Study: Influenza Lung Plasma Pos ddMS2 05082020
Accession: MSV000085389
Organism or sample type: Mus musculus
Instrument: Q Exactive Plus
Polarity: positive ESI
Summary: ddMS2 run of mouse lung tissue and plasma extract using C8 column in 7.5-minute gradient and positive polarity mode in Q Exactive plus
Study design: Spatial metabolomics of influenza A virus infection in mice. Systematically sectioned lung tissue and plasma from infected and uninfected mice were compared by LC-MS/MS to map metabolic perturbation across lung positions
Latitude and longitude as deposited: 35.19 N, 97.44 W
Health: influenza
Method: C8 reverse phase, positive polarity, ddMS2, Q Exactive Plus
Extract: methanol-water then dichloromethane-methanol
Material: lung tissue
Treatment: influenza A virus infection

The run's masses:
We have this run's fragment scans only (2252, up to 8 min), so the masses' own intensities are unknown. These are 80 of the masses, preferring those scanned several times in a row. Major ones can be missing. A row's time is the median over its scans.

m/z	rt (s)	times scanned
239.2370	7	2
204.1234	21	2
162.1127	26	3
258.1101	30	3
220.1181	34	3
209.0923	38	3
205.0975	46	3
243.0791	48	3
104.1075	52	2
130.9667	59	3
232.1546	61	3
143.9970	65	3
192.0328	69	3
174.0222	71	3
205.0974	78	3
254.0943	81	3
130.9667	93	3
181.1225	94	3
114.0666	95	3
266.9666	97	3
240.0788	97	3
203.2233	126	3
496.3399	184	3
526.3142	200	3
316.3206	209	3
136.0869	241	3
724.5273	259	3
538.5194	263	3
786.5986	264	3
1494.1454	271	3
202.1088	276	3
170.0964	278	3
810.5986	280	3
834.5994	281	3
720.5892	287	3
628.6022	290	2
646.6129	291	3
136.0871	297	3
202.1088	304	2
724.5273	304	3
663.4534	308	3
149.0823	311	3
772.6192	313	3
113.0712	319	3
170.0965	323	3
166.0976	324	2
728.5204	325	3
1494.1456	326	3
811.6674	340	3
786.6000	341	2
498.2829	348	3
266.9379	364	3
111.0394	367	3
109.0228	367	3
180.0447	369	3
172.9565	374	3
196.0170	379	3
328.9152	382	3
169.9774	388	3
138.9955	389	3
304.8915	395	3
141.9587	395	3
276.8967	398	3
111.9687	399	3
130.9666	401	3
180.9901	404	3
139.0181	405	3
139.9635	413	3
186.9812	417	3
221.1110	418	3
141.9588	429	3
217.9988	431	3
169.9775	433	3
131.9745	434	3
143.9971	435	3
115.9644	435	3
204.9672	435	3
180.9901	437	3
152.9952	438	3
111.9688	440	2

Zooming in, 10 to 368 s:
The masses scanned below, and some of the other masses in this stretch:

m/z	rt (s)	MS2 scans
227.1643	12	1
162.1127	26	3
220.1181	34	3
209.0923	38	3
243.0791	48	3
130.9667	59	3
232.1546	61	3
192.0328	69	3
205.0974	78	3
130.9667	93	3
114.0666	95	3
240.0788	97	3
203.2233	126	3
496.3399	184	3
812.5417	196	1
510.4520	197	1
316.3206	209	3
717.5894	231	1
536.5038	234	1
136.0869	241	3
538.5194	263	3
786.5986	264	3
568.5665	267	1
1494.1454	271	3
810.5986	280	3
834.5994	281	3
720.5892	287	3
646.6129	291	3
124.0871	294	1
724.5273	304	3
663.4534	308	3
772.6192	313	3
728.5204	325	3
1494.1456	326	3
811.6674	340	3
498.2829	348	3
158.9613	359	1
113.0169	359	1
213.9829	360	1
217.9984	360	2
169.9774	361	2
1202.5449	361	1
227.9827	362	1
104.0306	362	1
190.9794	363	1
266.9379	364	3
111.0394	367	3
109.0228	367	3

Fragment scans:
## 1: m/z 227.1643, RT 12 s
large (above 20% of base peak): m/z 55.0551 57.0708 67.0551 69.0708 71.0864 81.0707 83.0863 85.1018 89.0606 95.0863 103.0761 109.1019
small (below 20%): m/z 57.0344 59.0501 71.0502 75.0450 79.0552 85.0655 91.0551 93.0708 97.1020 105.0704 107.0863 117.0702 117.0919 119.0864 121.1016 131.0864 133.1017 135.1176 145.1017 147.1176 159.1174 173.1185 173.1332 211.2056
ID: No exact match. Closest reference: MG 12:0 ([M+H-H2O]+ 257.2111), shifted by -30.0470 (-C2H6). That gives C13H23O3+. Treat the relationship as a lead only.
Assigned peaks: 55.0551 C4H7+; 57.0344 C3H5O+; 57.0708 C4H9+; 67.0551 C5H7+; 69.0708 C5H9+; 71.0502 C4H7O+; 71.0864 C5H11+; 79.0552 C6H7+; 81.0707 C6H9+; 83.0863 C6H11+; 85.0655 C5H9O+; 85.1018 C6H13+; 91.0551 C7H7+; 93.0708 C7H9+; 95.0863 C7H11+; 97.1020 C7H13+; 103.0761 C5H11O2+; 105.0704 C8H9+; 107.0863 C8H11+; 109.1019 C8H13+; 117.0702 C9H9+; 117.0919 C6H13O2+; 119.0864 C9H11+; 121.1016 C9H13+; 133.1017 C10H13+; 145.1017 C11H13+; 147.1176 C11H15+; 159.1174 C12H15+; 173.1332 C13H17+ loss of 3 H2O

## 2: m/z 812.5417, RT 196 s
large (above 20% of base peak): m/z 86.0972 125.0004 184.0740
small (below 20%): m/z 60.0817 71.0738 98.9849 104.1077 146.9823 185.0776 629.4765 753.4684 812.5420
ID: Composition C44H79NO10P+; not identified further. Estimated probability 0.97. Class: Glycerophospholipids.
Assigned peaks: 60.0817 C3H10N+; 86.0972 C5H12N+; 125.0004 C2H6O4P+; 184.0740 C5H15NO4P+; 812.5420 C44H79NO10P+ precursor

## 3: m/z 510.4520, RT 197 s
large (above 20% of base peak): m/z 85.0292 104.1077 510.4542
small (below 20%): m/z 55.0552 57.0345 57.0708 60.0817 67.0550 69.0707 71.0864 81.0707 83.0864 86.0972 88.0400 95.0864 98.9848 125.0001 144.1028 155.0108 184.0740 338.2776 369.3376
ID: Composition C31H60NO4+; not identified further. Estimated probability 0.98.
Assigned peaks: 57.0708 C4H9+; 60.0817 C3H10N+; 69.0707 C5H9+; 81.0707 C6H9+; 85.0292 C4H5O2+; 86.0972 C5H12N+; 88.0400 C3H6NO2+; 104.1077 C5H14NO+; 510.4542 C31H60NO4+ precursor

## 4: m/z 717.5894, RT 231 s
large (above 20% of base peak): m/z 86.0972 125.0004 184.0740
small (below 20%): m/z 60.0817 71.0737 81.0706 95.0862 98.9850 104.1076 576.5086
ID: SM 35:1;O2, C40H81N2O6P, [M+H]+; sphingomyelin by its class-specific fragments. Sum composition; the individual chains are not resolved.
Assigned peaks: 60.0817 C3H10N+; 86.0972 C5H12N+; 125.0004 C2H6O4P+; 184.0740 C5H15NO4P+

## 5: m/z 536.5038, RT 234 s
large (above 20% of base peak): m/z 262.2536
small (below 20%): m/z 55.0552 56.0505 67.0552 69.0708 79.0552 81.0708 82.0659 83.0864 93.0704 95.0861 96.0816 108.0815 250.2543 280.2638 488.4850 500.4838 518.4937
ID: Ion C34H66NO3+, likely [M+H]+ of C34H65NO3; structure open. Estimated probability 0.94.
Assigned peaks: 56.0505 C3H6N+; 67.0552 C5H7+; 82.0659 C5H8N+; 95.0861 C7H11+; 96.0816 C6H10N+; 250.2543 C17H32N+; 262.2536 C18H32N+

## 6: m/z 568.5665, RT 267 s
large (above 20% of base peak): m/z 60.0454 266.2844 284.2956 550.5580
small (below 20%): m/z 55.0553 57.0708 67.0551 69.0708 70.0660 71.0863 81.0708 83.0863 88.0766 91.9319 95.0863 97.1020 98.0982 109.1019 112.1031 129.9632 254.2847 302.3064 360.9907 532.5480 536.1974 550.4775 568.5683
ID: [M+H]+ of C36H73NO3. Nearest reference: Cer 36:0;O2; the fit is partial. Only the total of carbons and double bonds is known. (ceramide).
Assigned peaks: 95.0863 C7H11+; 97.1020 C7H13+; 109.1019 C8H13+; 254.2847 C17H36N+; 284.2956 C18H38NO+; 302.3064 C18H40NO2+; 532.5480 C36H70NO+ loss of 2 H2O; 550.5580 C36H72NO2+ loss of H2O; 568.5683 C36H74NO3+ precursor

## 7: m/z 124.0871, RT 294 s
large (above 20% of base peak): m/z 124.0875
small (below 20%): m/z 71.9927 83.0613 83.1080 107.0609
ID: Composition C6H10N3+; not identified further. Estimated probability 1.00.
Assigned peaks: 83.0613 C4H7N2+ loss of C2H3N; 107.0609 C6H7N2+ loss of NH3; 124.0875 C6H10N3+ precursor

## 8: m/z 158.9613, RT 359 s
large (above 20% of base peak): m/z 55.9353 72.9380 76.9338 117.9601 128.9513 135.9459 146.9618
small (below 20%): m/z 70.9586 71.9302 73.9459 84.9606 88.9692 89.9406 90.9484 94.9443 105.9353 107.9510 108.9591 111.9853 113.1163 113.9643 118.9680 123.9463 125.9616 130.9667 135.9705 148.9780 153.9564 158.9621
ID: Likely salt cluster ion. Estimated probability 0.80.

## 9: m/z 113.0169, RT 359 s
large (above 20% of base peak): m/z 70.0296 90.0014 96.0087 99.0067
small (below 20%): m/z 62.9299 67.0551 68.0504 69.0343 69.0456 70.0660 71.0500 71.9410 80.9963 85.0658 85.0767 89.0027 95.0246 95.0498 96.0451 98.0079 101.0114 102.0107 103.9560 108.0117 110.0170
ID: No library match. No formula scored well.

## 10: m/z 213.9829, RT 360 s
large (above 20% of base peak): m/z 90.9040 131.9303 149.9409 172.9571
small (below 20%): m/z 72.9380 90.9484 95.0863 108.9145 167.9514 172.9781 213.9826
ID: Likely inorganic or metal-containing ion. Estimated probability 0.80.

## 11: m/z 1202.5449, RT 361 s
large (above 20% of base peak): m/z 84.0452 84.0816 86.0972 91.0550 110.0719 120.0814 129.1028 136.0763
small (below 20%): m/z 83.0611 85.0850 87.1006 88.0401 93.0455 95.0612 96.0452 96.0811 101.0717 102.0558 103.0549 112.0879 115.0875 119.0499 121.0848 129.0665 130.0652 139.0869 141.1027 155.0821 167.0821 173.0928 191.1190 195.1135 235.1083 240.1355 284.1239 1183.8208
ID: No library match. No formula scored well. Low-mass fragments fit 136.0763 C8H10NO+, 129.0665 C5H9N2O2+, 120.0814 C8H10N+, 115.0875 C5H11N2O+, 110.0719 C5H8N3+, 103.0549 C8H7+, 102.0558 C4H8NO2+, 101.0717 C4H9N2O+, 93.0455 C5H5N2+, 91.0550 C7H7+, 86.0972 C5H12N+, 84.0816 C5H10N+, 84.0452 C4H6NO+, 83.0611 C4H7N2+.

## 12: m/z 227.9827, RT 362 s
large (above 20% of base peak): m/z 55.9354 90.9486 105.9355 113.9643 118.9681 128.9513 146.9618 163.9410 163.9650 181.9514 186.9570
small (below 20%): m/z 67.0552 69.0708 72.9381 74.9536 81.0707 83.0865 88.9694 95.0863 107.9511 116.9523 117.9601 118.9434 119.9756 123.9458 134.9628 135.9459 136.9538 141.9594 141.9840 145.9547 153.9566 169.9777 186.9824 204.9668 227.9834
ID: Likely inorganic or metal-containing ion. Estimated probability 0.80.

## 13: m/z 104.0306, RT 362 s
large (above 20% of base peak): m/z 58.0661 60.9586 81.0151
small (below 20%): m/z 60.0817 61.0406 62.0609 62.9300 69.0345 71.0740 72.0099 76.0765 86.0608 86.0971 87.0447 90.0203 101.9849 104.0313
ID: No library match. No formula scored well.

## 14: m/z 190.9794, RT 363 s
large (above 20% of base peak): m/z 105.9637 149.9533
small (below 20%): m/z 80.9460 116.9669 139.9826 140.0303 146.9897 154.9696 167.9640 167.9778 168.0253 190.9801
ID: Likely inorganic or metal-containing ion. Estimated probability 0.80.

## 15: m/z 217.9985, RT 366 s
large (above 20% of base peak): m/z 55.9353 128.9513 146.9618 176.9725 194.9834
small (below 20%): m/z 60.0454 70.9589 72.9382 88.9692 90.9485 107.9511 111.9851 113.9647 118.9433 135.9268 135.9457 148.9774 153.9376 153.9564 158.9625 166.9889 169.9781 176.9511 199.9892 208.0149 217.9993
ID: Likely inorganic or metal-containing ion. Estimated probability 0.80.

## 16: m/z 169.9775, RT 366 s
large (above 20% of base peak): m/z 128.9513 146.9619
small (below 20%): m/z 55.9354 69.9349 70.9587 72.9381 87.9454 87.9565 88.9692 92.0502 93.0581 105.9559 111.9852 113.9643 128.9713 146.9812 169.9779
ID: Likely inorganic or metal-containing ion. Estimated probability 0.80.

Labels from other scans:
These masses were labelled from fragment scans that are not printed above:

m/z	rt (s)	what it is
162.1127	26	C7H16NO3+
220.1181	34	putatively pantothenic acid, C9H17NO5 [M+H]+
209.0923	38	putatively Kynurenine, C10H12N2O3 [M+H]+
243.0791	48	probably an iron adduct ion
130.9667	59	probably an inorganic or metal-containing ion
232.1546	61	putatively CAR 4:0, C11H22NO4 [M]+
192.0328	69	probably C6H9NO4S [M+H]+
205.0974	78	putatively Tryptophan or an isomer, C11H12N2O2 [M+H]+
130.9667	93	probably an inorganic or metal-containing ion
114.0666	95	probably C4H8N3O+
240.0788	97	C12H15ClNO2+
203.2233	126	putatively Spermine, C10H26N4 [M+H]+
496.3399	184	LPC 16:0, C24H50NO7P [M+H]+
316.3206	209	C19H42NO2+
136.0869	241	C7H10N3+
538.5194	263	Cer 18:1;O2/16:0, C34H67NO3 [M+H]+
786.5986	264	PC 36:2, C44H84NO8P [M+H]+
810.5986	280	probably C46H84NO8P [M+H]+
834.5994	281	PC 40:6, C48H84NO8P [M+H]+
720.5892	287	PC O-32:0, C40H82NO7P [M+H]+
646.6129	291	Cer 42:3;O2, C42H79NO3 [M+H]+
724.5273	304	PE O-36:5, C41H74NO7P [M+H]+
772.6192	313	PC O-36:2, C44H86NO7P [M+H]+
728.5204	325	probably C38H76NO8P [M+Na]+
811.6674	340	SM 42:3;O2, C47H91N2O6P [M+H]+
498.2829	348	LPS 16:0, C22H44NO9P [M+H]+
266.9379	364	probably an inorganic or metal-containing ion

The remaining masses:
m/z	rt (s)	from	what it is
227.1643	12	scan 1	C13H23O3+
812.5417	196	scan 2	C44H79NO10P+
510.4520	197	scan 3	C31H60NO4+
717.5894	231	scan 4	SM 35:1;O2, C40H81N2O6P [M+H]+
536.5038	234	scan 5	probably C34H65NO3 [M+H]+
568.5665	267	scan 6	tentatively Cer 36:0;O2 or an isomer, C36H73NO3 [M+H]+
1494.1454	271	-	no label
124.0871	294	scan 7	C6H10N3+
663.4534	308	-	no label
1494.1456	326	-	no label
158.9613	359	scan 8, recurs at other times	probably a salt cluster ion (perhaps background, or a peak's tail)
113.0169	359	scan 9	no label
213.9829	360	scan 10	probably an inorganic or metal-containing ion
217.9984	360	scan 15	probably an inorganic or metal-containing ion
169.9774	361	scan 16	probably an inorganic or metal-containing ion
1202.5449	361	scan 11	no label
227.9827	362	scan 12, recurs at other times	probably an inorganic or metal-containing ion (perhaps background, or a peak's tail)
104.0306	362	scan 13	no label
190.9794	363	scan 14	probably an inorganic or metal-containing ion
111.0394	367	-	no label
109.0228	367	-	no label